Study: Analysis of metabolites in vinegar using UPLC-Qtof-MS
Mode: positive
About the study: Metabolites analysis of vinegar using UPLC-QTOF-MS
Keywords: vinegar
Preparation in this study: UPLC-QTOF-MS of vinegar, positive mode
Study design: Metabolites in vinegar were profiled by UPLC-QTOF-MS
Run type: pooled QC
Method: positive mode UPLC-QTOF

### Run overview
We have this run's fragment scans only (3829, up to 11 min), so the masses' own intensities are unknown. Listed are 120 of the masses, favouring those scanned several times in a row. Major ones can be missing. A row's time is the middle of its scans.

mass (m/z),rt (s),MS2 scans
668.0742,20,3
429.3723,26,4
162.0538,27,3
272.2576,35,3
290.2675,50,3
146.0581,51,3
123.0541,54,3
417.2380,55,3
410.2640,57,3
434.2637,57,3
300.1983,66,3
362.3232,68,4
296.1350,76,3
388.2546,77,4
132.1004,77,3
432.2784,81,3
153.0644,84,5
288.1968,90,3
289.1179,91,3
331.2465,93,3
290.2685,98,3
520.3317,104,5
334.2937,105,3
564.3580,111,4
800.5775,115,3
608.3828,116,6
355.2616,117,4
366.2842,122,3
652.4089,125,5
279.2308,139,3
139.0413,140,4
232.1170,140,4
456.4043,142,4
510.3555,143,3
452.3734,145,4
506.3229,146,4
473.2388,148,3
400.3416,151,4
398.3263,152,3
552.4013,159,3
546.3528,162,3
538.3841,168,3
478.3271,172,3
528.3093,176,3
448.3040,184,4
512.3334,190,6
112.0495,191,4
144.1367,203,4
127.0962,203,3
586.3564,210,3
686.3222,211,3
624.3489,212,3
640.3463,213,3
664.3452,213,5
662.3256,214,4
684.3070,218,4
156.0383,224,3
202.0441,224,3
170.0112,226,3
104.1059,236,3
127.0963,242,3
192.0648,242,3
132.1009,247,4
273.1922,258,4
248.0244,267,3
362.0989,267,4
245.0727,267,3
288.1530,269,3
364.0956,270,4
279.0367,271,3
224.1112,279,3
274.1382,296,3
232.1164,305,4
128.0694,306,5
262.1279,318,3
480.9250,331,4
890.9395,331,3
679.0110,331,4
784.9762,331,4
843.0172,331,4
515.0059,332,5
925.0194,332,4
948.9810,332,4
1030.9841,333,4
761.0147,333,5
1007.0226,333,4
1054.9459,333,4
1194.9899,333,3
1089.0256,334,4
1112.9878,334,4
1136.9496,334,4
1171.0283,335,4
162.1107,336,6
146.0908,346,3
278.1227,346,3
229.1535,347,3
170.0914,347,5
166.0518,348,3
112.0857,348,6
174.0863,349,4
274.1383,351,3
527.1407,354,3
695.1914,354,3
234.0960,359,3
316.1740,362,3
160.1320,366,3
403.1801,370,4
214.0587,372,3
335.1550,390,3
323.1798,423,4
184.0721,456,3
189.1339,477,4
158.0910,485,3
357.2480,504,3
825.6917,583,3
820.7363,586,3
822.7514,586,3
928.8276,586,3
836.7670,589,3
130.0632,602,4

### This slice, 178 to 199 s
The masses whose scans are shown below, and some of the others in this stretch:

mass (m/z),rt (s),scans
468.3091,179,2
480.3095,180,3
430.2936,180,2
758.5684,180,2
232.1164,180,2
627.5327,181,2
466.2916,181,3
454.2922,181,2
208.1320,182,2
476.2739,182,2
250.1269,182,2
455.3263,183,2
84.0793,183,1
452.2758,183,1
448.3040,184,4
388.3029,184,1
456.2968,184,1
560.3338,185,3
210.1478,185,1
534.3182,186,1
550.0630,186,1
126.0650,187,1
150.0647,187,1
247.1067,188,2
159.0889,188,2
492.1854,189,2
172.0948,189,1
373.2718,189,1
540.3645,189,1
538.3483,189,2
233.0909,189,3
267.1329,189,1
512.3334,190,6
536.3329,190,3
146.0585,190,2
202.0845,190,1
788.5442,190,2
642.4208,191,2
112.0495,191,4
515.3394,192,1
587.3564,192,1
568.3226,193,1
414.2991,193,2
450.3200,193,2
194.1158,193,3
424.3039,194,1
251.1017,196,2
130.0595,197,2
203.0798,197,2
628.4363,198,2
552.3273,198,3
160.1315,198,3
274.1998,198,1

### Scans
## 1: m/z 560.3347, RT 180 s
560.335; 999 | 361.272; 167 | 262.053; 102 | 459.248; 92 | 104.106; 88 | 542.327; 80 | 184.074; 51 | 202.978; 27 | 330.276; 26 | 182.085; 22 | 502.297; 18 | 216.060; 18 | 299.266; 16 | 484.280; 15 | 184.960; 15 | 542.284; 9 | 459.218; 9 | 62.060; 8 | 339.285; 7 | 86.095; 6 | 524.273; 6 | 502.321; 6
Probably LPC 20:4;O, C28H50NO8P, as [M+H]+. This scan alone may not settle the call.
Peak formulas, by exact mass: 62.060 C2H8NO+; 104.106 C5H14NO+; 216.060 C5H15NO6P+; 330.276 C22H36NO+; 339.285 C21H39O3+; 361.272 C23H37O3+; 459.248 C23H40O7P+; 484.280 C25H43NO6P+; 502.297 C25H45NO7P+; 542.327 C28H49NO7P+; 560.335 C28H51NO8P+ (precursor)

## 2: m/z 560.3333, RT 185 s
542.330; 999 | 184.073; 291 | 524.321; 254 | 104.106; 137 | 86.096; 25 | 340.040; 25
Tentative composition C26H52NNaO8P+. Another ion of the same compound would help confirm this.

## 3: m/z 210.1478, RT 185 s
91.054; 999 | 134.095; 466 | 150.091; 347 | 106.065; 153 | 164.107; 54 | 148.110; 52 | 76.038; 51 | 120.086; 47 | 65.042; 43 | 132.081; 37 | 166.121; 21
The ion is C12H20NO2+. Likely class: Benzene and substituted derivatives.
Peak formulas, by exact mass: 76.038 C2H6NO2+; 91.054 C7H7+; 106.065 C7H8N+; 134.095 C9H12N+; 148.110 C10H14N+; 150.091 C9H12NO+; 164.107 C10H14NO+
Structure candidates for C12H20NO2 [M]+, most likely first: CC[N+](CCO)(CCO)c1ccccc1 (in silico): 17%; Cc1ccc([N+](C)(CCO)CCO)cc1 (in silico): 3%; none of these: 80%

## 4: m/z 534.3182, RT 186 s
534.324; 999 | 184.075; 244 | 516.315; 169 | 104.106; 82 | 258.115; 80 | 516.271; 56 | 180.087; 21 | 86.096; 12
Formula candidates: C26H48NO10+ 0.09. Fragments with one fitting formula: 104.106 C5H14NO+.

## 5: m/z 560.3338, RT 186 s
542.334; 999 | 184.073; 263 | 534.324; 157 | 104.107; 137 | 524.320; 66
The ion is C26H52NNaO8P+. Another ion of the same compound would help confirm this. Some main peaks are unassigned, so the spectrum may be mixed.

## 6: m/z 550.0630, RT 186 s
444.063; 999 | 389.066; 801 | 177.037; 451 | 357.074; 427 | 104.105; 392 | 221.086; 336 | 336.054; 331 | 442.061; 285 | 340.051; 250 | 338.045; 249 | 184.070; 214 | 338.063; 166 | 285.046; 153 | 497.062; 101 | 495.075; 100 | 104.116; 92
Fragments with one fitting formula: 104.116 C4H14N3+, 104.105 C5H14NO+.

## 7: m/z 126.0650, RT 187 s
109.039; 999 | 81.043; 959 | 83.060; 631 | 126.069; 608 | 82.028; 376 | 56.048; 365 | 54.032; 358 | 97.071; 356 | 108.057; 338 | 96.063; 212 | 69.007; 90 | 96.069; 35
Putatively 5-methylcytosine (C5H7N3O, [M+H]+): Cc1cnc(=O)[nH]c1N. (Organoheterocyclic compounds > Diazines).
Peak formulas, by exact mass: 54.032 C3H4N+; 56.048 C3H6N+; 81.043 C4H5N2+; 82.028 C4H4NO+; 83.060 C4H7N2+; 108.057 C5H6N3+; 109.039 C5H5N2O+

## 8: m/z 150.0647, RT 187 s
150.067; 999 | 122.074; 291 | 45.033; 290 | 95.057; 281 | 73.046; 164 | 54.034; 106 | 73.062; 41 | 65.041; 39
Fragments with one fitting formula: 54.034 C3H4N+, 45.033 C2H5O+.

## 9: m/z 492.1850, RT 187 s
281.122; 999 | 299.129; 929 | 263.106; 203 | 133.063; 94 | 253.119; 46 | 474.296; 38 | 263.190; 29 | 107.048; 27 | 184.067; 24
Tentatively Enterolactone 3''-glucuronide, O=C1OCC(Cc2cccc(OC3OC(C(=O)O)C(O)C(O)C3O)c2)C1Cc1cccc(O)c1 or a related isomer (C24H26O10, [M+NH4]+). Likely class: Lignan glycosides.
Peak formulas, by exact mass: 133.063 C9H9O+; 253.119 C17H17O2+; 263.106 C18H15O2+; 281.122 C11H21O8+; 299.129 C18H19O4+
Structure candidates for C24H26O10 [M+NH4]+, most likely first: Enterolactone 3''-glucuronide, O=C1OCC(Cc2cccc(OC3OC(C(=O)O)C(O)C(O)C3O)c2)C1Cc1cccc(O)c1: 26%; Enterolactone 3'-glucuronide, O=C1OCC(Cc2cccc(O)c2)C1Cc1cccc(OC2OC(C(=O)O)C(O)C(O)C2O)c1: 24%; none of these: 50%

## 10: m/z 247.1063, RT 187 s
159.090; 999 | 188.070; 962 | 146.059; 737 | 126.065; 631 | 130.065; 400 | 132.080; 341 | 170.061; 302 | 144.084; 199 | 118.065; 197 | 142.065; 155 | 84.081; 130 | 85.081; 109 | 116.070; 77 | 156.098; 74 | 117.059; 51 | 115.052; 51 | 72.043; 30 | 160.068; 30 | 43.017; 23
[M+H]+ of C13H14N2O3. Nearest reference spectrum N-Acetyltryptophan, CC(O)=NC(Cc1c[nH]c2ccccc12)C(=O)O; the fit is partial, so an isomer is as likely. (Organic acids and derivatives / Carboxylic acids and derivatives).
Peak formulas, by exact mass: 118.065 C8H8N+; 130.065 C9H8N+; 132.080 C9H10N+; 142.065 C10H8N+; 146.059 C9H8NO+; 159.090 C10H11N2+; 170.061 C11H8NO+; 188.070 C11H10NO2+

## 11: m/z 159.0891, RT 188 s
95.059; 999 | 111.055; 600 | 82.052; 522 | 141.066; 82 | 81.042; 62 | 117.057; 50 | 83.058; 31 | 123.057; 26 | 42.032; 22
Tentative composition C10H11N2+. Possibly formed in the source.
Peak formulas, by exact mass: 95.059 C5H7N2+

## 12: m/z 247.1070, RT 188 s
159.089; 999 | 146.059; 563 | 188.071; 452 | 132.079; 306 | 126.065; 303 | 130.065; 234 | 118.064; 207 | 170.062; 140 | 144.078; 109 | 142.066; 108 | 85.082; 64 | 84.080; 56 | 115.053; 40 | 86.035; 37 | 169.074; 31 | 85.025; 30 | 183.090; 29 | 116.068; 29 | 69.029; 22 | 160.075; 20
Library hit: N-Acetyltryptophan; C13H14N2O3; [M+H]+; C(Cc1c[nH]c2ccccc12)(N=C(C)O)C(=O)O.
Peak formulas, by exact mass: 115.053 C9H7+; 118.064 C8H8N+ (*c1c[nH]c2ccccc12); 130.065 C9H8N+ indolylmethyl (quinolinium); 132.079 C9H10N+ (*Cc1c[nH]c2ccccc12); 142.066 C10H8N+; 144.078 C10H10N+; 146.059 C9H8NO+; 159.089 C10H11N2+ tryptophan immonium; 160.075 C10H10NO+; 169.074 C11H9N2+; 183.090 C12H11N2+; 188.071 C11H10NO2+ (*C(Cc1c[nH]c2ccccc12)C(=O)O)

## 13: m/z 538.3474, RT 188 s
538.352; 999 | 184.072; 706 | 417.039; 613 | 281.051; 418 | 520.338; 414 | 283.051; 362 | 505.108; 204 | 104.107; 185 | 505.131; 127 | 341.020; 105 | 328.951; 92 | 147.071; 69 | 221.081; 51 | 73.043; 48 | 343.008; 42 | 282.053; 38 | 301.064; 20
Tentatively the lipid LPC 18:1;O (C26H52NO8P, [M+H]+).

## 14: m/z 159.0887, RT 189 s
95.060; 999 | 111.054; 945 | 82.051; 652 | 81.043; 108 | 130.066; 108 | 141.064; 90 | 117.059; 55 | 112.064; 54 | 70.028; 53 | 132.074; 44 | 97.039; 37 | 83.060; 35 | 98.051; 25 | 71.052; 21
Neutral losses: C6H6 to 81.043. Fragments with one fitting formula: 70.028 C3H4NO+.

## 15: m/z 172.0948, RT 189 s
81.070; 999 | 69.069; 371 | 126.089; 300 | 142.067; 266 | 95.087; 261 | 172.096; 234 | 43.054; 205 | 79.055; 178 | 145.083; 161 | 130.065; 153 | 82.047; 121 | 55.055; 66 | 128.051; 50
Tentative composition C8H14NO3+.
Peak formulas, by exact mass: 43.054 C3H7+; 55.055 C4H7+; 69.069 C5H9+; 79.055 C6H7+; 81.070 C6H9+; 95.087 C7H11+; 126.089 C7H12NO+; 172.096 C8H14NO3+ (precursor)

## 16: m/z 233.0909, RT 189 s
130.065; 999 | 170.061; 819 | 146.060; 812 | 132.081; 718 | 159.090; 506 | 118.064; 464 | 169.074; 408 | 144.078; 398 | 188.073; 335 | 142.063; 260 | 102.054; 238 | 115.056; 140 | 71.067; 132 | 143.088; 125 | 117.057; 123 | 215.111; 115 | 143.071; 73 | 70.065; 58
[M+H]+ of C12H12N2O3; best candidate, uncertain: O=CNC(Cc1c[nH]c2ccccc12)C(=O)O. Likely class: Carboxylic acids and derivatives.
Peak formulas, by exact mass: 70.065 C4H8N+; 102.054 C4H8NO2+; 115.056 C9H7+; 118.064 C8H8N+; 130.065 C9H8N+; 132.081 C9H10N+; 142.063 C10H8N+; 146.060 C9H8NO+; 159.090 C10H11N2+; 169.074 C11H9N2+; 170.061 C11H8NO+
Structure candidates for C12H12N2O3 [M+H]+, most likely first: O=CNC(Cc1c[nH]c2ccccc12)C(=O)O: 51%; none of these: 49%

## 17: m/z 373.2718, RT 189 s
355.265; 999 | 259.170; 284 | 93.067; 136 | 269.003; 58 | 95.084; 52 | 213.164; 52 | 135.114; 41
The ion is C24H37O3+. Likely class: Steroids and steroid derivatives.
Peak formulas, by exact mass: 95.084 C7H11+; 213.164 C16H21+; 259.170 C17H23O2+; 355.265 C24H35O2+

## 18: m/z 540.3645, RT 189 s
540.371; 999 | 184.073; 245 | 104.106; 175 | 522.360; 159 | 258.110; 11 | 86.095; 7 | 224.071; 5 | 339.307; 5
Formula candidates: C33H50NO5+ 0.39; C30H54NO5S+ 0.13. Fragments with one fitting formula: 104.106 C5H14NO+.

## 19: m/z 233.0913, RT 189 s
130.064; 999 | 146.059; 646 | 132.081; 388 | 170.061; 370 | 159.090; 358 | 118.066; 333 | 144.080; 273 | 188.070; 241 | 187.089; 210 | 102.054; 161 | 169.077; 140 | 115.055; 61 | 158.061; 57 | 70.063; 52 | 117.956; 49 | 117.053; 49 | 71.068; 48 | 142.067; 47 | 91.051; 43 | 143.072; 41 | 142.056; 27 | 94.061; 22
[M+H]+ of C12H12N2O3; best candidate, uncertain: O=CNC(Cc1c[nH]c2ccccc12)C(=O)O. Likely class: Carboxylic acids and derivatives.
Peak formulas, by exact mass: 91.051 C2H7N2O2+; 102.054 C4H8NO2+; 115.055 C9H7+; 117.053 C5H9O3+; 118.066 C8H8N+; 130.064 C9H8N+; 132.081 C9H10N+; 144.080 C10H10N+; 146.059 C9H8NO+; 158.061 C10H8NO+; 159.090 C10H11N2+; 170.061 C11H8NO+; 188.070 C11H10NO2+
Structure candidates for C12H12N2O3 [M+H]+, most likely first: O=CNC(Cc1c[nH]c2ccccc12)C(=O)O: 53%; none of these: 47%

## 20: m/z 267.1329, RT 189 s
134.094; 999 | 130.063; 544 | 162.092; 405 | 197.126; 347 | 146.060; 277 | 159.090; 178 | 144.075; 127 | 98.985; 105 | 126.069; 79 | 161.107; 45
Formula candidates: C13H19N2O4+ 0.55. The first would be C13H18N2O4 as [M+H]+. Assuming C13H19N2O4+: fragments: 197.126 C10H17N2O2+, 162.092 C10H12NO+, 161.107 C10H13N2+, 159.090 C10H11N2+, 146.060 C9H8NO+.

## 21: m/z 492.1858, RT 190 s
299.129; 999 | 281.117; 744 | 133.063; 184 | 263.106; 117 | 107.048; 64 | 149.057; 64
The ion is C24H30NO10+. Likely class: Lignan glycosides.
Peak formulas, by exact mass: 107.048 C7H7O+; 133.063 C9H9O+; 149.057 C9H9O2+; 263.106 C18H15O2+; 281.117 C18H17O3+

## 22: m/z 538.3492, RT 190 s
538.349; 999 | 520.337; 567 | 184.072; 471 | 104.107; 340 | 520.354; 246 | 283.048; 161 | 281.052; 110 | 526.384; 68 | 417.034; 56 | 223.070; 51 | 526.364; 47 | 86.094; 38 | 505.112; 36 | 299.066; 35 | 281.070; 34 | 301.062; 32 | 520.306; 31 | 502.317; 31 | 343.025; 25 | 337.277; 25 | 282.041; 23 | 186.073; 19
Tentatively the lipid LPC 18:1;O (C26H52NO8P, [M+H]+).
Peak formulas, by exact mass: 104.107 C5H14NO+; 184.072 C5H15NO4P+; 223.070 C8H16O5P+; 520.337 C26H51NO7P+; 538.349 C26H53NO8P+ (precursor)

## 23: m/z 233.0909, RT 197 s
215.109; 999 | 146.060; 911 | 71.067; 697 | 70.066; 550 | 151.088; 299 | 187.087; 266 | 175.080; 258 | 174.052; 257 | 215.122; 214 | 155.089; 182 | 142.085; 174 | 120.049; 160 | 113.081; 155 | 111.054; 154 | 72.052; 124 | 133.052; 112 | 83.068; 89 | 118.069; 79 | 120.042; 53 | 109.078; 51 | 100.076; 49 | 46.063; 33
The ion is C12H13N2O3+. This scan alone may not settle the call.

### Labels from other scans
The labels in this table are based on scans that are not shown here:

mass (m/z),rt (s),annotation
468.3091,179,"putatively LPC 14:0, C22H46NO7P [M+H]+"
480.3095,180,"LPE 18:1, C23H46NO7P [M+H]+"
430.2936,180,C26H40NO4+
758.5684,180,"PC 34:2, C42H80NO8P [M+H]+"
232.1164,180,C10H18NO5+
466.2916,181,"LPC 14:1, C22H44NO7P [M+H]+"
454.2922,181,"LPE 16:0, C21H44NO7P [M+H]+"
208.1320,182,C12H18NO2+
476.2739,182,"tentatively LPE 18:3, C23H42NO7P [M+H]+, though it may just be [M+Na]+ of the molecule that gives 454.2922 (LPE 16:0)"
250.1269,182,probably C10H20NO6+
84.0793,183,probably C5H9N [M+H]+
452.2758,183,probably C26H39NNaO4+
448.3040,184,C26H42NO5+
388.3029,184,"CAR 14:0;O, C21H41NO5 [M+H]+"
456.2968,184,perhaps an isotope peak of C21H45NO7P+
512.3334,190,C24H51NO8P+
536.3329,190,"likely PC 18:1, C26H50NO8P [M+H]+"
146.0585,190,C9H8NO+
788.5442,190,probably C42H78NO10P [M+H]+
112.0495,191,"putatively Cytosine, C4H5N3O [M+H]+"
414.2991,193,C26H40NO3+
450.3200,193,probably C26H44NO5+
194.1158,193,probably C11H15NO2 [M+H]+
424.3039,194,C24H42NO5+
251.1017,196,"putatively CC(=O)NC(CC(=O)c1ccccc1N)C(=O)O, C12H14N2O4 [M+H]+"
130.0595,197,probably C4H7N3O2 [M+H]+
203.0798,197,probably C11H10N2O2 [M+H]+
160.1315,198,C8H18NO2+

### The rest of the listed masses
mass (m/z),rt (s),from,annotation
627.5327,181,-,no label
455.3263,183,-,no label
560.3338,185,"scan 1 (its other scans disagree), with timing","likely LPC 20:4;O, C28H50NO8P [M+H]+, though it may just be [M+Na]+ of the molecule that gives 538.3483 (tentatively LPC 18:1;O)"
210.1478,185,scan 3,C12H20NO2+
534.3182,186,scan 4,no label
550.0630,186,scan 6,no label
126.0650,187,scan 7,"putatively 5-methylcytosine, C5H7N3O [M+H]+"
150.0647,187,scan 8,no label
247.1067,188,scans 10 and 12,"putatively N-Acetyltryptophan, C13H14N2O3 [M+H]+"
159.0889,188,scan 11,tentatively C10H11N2+
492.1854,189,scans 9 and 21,"tentatively Enterolactone 3''-glucuronide or an isomer, C24H26O10 [M+NH4]+"
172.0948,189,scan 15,tentatively C8H14NO3+
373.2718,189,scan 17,C24H37O3+
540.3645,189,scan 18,no label
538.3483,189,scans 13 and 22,"tentatively LPC 18:1;O, C26H52NO8P [M+H]+"
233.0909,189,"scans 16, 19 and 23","tentatively O=CNC(Cc1c[nH]c2ccccc12)C(=O)O, C12H12N2O3 [M+H]+"
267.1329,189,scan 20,no label
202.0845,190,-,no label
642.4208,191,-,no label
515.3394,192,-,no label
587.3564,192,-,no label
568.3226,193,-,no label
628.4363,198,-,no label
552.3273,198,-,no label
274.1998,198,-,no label